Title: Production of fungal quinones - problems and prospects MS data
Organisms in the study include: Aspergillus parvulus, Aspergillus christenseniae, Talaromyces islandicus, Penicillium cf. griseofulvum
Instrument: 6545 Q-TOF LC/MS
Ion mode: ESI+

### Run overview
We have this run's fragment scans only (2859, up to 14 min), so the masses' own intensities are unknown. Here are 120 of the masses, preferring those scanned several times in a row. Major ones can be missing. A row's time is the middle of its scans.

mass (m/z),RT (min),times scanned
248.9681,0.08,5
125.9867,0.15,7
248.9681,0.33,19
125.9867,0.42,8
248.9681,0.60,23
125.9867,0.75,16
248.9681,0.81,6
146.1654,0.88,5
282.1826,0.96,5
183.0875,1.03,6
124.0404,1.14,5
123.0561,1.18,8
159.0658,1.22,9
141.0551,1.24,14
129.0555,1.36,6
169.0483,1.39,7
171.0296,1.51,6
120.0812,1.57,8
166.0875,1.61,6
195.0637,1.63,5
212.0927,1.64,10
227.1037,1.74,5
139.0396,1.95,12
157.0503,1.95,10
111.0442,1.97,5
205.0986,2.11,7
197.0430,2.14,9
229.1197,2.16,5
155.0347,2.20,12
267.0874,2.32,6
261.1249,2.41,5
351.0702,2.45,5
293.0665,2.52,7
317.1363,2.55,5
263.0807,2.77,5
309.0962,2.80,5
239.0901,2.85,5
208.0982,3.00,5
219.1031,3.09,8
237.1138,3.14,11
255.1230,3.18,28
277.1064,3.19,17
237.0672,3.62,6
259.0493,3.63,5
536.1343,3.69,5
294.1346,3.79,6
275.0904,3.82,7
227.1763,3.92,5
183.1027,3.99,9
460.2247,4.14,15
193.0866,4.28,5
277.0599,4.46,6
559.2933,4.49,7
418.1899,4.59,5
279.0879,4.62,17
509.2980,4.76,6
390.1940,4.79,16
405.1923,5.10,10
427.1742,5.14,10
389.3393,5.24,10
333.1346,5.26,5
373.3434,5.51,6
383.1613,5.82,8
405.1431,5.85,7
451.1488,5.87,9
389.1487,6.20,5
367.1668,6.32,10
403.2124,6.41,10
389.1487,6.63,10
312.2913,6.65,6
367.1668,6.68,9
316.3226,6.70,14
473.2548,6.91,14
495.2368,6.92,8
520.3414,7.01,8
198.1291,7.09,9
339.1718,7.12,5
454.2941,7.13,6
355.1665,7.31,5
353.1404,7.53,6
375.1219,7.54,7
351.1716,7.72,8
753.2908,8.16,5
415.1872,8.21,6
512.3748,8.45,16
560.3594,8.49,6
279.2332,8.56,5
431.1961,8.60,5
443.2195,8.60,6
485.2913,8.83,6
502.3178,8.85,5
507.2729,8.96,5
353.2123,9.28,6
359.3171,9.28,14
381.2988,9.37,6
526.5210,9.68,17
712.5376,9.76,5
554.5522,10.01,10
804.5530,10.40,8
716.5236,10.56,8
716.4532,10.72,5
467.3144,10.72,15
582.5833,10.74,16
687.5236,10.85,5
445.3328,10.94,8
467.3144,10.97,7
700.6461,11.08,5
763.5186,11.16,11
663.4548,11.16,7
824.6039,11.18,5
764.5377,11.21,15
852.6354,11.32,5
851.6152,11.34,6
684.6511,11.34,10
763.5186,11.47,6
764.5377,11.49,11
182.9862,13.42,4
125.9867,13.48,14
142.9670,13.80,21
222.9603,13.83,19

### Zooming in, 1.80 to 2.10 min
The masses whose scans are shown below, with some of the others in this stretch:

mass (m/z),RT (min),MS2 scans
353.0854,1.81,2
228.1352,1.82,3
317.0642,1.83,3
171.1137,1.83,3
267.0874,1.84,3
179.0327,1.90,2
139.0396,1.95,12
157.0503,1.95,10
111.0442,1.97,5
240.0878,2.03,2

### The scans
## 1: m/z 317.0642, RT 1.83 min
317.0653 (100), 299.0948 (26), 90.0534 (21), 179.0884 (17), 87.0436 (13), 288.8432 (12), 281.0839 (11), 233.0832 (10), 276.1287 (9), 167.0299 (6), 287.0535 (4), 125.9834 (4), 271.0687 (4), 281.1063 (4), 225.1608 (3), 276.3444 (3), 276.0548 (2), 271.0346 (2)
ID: Losses from the precursor: HCl to 281.0839. Fragments with one fitting formula: 90.0534 C3H8NO2+, 87.0436 C4H7O2+. Formula: undetermined. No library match.

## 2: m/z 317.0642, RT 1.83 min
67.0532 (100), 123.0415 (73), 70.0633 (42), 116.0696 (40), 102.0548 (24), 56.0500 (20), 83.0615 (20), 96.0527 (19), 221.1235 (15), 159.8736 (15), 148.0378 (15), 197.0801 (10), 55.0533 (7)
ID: Fragments with one fitting formula: 116.0696 C5H10NO2+, 102.0548 C4H8NO2+, 56.0500 C3H6N+, 55.0533 C4H7+. Formula: undetermined. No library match.

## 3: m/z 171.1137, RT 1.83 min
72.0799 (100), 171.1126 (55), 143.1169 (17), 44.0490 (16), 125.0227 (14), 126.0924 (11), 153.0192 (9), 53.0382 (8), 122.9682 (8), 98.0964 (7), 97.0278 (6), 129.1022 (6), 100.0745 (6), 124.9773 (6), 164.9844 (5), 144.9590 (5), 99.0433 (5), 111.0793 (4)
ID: Fragment formulas: 143.1169 C7H15N2O+, 98.0964 C6H12N+, 97.0278 C5H5O2+, 72.0799 C4H10N+, 53.0382 C4H5+, 44.0490 C2H6N+. C8H15N2O2+; most likely C8H14N2O2 as [M+H]+. No structure assigned.
Candidates for C8H14N2O2 [M+H]+, with the chance of each: 2-methyl-5-propan-2-yl-2,5-dihydropyrazine-3,6-diol, CC1N=C(O)C(C(C)C)N=C1O 0.15; not listed 0.85

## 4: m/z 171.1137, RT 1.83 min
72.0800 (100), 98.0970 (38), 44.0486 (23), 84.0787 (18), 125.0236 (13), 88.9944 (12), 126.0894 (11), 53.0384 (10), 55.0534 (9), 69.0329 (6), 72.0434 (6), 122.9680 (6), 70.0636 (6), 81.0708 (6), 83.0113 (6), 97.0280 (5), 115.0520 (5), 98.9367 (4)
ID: Fragment formulas: 98.0970 C6H12N+, 72.0800 C4H10N+, 69.0329 C4H5O+, 55.0534 C4H7+, 53.0384 C4H5+, 44.0486 C2H6N+. Ion formula C8H15N2O2+; adduct and structure open.

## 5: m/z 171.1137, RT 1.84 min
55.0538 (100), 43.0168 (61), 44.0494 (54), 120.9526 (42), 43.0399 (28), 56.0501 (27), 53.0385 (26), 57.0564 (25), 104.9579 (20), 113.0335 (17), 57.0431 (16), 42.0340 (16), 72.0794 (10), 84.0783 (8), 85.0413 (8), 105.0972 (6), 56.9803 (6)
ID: Fragment formulas: 55.0538 C4H7+, 44.0494 C2H6N+, 43.0168 C2H3O+. C8H15N2O2+; most likely C8H14N2O2 as [M+H]+. No structure assigned.
Candidates for C8H14N2O2 [M+H]+, with the chance of each: 2-methyl-5-propan-2-yl-2,5-dihydropyrazine-3,6-diol, CC1N=C(O)C(C(C)C)N=C1O 0.15; 3-methoxy-5-propan-2-yl-2,5-dihydro-1H-pyrazin-6-one, COC1=NC(C(C)C)C(=O)NC1 0.14; 3-methoxy-2-propan-2-yl-2,5-dihydro-1H-pyrazin-6-one, COC1=NCC(=O)NC1C(C)C 0.09; not listed 0.62

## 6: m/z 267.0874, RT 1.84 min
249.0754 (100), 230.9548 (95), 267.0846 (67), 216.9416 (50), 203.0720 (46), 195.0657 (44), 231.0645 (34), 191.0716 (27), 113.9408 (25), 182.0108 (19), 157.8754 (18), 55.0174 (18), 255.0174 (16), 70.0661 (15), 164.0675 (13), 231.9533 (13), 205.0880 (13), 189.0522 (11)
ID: Losses from the precursor: H2O to 249.0754, 2 H2O to 231.0645. Fragments with one fitting formula: 70.0661 C4H8N+, 55.0174 C3H3O+. Formula: undetermined. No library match.

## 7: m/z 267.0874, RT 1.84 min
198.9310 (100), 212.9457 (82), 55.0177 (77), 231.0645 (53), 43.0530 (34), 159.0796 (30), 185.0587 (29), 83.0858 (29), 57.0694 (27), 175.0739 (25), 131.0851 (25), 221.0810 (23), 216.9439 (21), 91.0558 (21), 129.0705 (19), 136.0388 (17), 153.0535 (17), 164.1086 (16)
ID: Losses from the precursor: 2 H2O to 231.0645, CH2O2 to 221.0810. Assigned product ions: 231.0645 C13H11O4+, 55.0177 C3H3O+, 43.0530 C3H7+. Tentative composition C13H15O6+.

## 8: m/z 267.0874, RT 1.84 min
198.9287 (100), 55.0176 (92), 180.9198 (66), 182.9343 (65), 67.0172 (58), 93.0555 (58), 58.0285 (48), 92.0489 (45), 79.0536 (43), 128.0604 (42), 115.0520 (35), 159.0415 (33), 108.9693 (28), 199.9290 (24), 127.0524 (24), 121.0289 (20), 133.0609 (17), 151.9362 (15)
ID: Losses from the precursor: C6H10O4 to 121.0289. Ion formula C13H15O6+; adduct and structure open. This scan alone may not settle the call. Much of the strong signal is not assigned to this ion.

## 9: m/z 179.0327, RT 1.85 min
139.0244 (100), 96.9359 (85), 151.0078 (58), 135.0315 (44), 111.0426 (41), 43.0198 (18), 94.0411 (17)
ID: Ion formula C7H8NaO4+; adduct and structure open. Another ion of the same compound would help confirm this. Much of the strong signal is not assigned to this ion.

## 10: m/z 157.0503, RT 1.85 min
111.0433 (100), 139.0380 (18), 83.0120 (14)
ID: Fragments: 139.0380 C7H7O3+, 111.0433 C6H7O2+, 83.0120 C4H3O2+. C7H9O4+; most likely C7H8O4 as [M+H]+. No structure assigned.
Candidates for C7H8O4 [M+H]+, with the chance of each: Deoxypatulinic acid, O=C(O)CC1=COCCC1=O 0.24; 4,7-dioxohept-5-enoic acid, O=CC=CC(=O)CCC(=O)O 0.07; not listed 0.69

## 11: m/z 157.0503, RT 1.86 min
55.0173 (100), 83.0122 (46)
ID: Fragment formulas: 83.0122 C4H3O2+, 55.0173 C3H3O+. C7H9O4+; most likely C7H8O4 as [M+H]+. No structure assigned.

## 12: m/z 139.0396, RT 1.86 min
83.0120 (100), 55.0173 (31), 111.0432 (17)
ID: Elutes with scan 10, and together they fit one molecule, C7H8O4, as [M+H]+ there and [M+H-H2O]+ here. That would make the ion C7H7O3+.

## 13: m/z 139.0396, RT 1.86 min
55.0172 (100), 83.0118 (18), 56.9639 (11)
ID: Comes out with scan 10, and the two masses fit one molecule, C7H8O4, as [M+H]+ there and [M+H-H2O]+ here. That would make the ion C7H7O3+.

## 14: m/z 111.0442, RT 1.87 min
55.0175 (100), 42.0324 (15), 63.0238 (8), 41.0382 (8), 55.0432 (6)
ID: Peaks explained: 63.0238 C5H3+, 55.0175 C3H3O+. C6H7O2+; most likely C6H6O2 as [M+H]+. No structure assigned.

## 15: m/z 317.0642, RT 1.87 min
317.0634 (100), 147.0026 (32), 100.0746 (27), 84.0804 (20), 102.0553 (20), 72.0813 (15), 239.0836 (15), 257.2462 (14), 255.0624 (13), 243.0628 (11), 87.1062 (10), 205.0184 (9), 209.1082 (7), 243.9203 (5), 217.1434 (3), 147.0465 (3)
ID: Losses from the precursor: C2H2O3 to 243.0628. Fragments with one fitting formula: 102.0553 C4H8NO2+, 84.0804 C5H10N+, 72.0813 C4H10N+. Formula: undetermined. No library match.

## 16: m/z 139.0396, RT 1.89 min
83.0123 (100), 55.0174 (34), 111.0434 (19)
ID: Elutes with scan 10, and together they fit one molecule, C7H8O4, as [M+H]+ there and [M+H-H2O]+ here. The ion is then C7H7O3+.

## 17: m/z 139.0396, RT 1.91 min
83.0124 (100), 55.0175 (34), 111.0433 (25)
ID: Appears at about the same time as scan 10, and the two masses fit one molecule, C7H8O4, as [M+H]+ there and [M+H-H2O]+ here. So this ion is probably C7H7O3+.

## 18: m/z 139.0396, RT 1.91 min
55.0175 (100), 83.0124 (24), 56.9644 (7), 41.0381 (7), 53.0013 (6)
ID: Appears at about the same time as scan 10, and the two masses fit one molecule, C7H8O4, as [M+H]+ there and [M+H-H2O]+ here. So this ion is probably C7H7O3+.

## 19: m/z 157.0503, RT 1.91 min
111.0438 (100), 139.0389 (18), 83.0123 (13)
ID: Fragment formulas: 139.0389 C7H7O3+, 111.0438 C6H7O2+, 83.0123 C4H3O2+. C7H9O4+; most likely C7H8O4 as [M+H]+. No structure assigned.
Candidates for C7H8O4 [M+H]+, with the chance of each: Deoxypatulinic acid, O=C(O)CC1=COCCC1=O 0.24; 4,7-dioxohept-5-enoic acid, O=CC=CC(=O)CCC(=O)O 0.07; not listed 0.69

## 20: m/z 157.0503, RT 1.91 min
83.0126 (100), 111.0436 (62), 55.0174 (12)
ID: Assigned product ions: 111.0436 C6H7O2+, 83.0126 C4H3O2+, 55.0174 C3H3O+. C7H9O4+; most likely C7H8O4 as [M+H]+. No structure assigned.
Candidates for C7H8O4 [M+H]+, with the chance of each: Deoxypatulinic acid, O=C(O)CC1=COCCC1=O 0.08; 4,7-dioxohept-5-enoic acid, O=CC=CC(=O)CCC(=O)O 0.05; not listed 0.87

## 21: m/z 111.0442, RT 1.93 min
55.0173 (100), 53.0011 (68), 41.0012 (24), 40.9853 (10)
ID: Fragments: 55.0173 C3H3O+, 53.0011 C3HO+, 41.0012 C2HO+. C6H7O2+; most likely C6H6O2 as [M+H]+. No structure assigned.
Candidates for C6H6O2 [M+H]+, with the chance of each: 2-Acetylfuran, CC(=O)c1ccco1 0.17; not listed 0.83

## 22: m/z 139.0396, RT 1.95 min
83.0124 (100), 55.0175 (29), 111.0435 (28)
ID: Elutes with scan 10, and together they fit one molecule, C7H8O4, as [M+H]+ there and [M+H-H2O]+ here. The ion is then C7H7O3+.

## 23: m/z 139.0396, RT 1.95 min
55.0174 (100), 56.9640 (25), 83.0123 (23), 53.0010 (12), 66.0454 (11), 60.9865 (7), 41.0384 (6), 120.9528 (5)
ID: Comes out with scan 10, and together they fit one molecule, C7H8O4, as [M+H]+ there and [M+H-H2O]+ here. So this ion is probably C7H7O3+.

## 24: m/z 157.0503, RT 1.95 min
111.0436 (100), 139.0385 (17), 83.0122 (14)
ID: Assigned product ions: 139.0385 C7H7O3+, 111.0436 C6H7O2+. C7H9O4+; most likely C7H8O4 as [M+H]+. No structure assigned.
Candidates for C7H8O4 [M+H]+, with the chance of each: Deoxypatulinic acid, O=C(O)CC1=COCCC1=O 0.24; 4,7-dioxohept-5-enoic acid, O=CC=CC(=O)CCC(=O)O 0.07; not listed 0.69

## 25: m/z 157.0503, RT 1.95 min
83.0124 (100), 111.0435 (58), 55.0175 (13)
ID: Fragments: 111.0435 C6H7O2+, 83.0124 C4H3O2+, 55.0175 C3H3O+. C7H9O4+; most likely C7H8O4 as [M+H]+. No structure assigned.
Candidates for C7H8O4 [M+H]+, with the chance of each: Deoxypatulinic acid, O=C(O)CC1=COCCC1=O 0.08; 4,7-dioxohept-5-enoic acid, O=CC=CC(=O)CCC(=O)O 0.05; not listed 0.87

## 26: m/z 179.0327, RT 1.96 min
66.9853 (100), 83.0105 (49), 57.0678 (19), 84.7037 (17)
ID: Elutes with scan 10, and together they fit one molecule, C7H8O4, as [M+H]+ there and [M+Na]+ here. The ion is then C7H8NaO4+.

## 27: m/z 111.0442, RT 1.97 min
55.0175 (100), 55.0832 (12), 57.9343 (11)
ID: C6H7O2+; most likely C6H6O2 as [M+H]+. No structure assigned.
Candidates for C6H6O2 [M+H]+, with the chance of each: 2-Acetylfuran, CC(=O)c1ccco1 0.17; 3-ethenoxyfuran, C=COc1ccoc1 0.03; not listed 0.80

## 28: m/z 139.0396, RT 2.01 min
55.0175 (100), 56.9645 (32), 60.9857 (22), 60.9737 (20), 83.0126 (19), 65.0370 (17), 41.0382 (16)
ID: Comes out with scan 10, and together they fit one molecule, C7H8O4, as [M+H]+ there and [M+H-H2O]+ here. So this ion is probably C7H7O3+.
Candidates for C7H8O4 [M+H-H2O]+, with the chance of each: 4,7-dioxohept-5-enoic acid, O=CC=CC(=O)CCC(=O)O 0.15; Deoxypatulinic acid, O=C(O)CC1=COCCC1=O 0.03; not listed 0.82

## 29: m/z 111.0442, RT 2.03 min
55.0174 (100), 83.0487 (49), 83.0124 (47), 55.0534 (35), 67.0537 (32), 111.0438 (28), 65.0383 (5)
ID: Fragments: 83.0487 C5H7O+, 83.0124 C4H3O2+, 55.0534 C4H7+, 55.0174 C3H3O+. Tentative composition C6H7O2+.

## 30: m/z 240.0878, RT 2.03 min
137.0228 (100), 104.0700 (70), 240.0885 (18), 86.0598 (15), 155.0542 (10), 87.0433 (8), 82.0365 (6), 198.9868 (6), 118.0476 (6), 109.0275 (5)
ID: Assigned product ions: 137.0228 C7H5O3+, 104.0700 C4H10NO2+, 87.0433 C4H7O2+, 86.0598 C4H8NO+. C11H14NO5+; most likely C11H13NO5 as [M+H]+. No structure assigned.

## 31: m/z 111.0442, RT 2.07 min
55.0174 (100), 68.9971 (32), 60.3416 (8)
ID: Losses from the precursor: C3H6 to 68.9971. C6H7O2+; most likely C6H6O2 as [M+H]+. No structure assigned. This scan alone may not settle the call.
Candidates for C6H6O2 [M+H]+, with the chance of each: 2-Acetylfuran, CC(=O)c1ccco1 0.26; Hydroquinone, Oc1ccc(O)cc1 0.06; 1-(furan-3-yl)ethenol, C=C(O)c1ccoc1 0.05; not listed 0.63

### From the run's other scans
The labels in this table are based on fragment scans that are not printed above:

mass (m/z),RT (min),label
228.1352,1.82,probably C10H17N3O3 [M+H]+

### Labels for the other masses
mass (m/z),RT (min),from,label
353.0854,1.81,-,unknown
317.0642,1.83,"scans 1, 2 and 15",unknown
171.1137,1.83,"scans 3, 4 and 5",probably C8H14N2O2 [M+H]+
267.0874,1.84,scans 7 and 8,tentatively C13H15O6+
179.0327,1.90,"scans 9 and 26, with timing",probably [M+Na]+ of the molecule that gives 157.0503 (C7H8O4)
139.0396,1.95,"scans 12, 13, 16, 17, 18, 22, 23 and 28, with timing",probably [M+H-H2O]+ of the molecule that gives 157.0503 (C7H8O4)
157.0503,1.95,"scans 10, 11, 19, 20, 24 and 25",probably C7H8O4 [M+H]+
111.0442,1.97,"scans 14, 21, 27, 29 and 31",probably C6H6O2 [M+H]+
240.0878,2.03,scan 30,probably C11H13NO5 [M+H]+

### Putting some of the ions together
- At 1.95 min, 3 masses probably come from one molecule, C7H8O4: 157.0503 [M+H]+, 179.0327 [M+Na]+ and 139.0396 [M+H-H2O]+.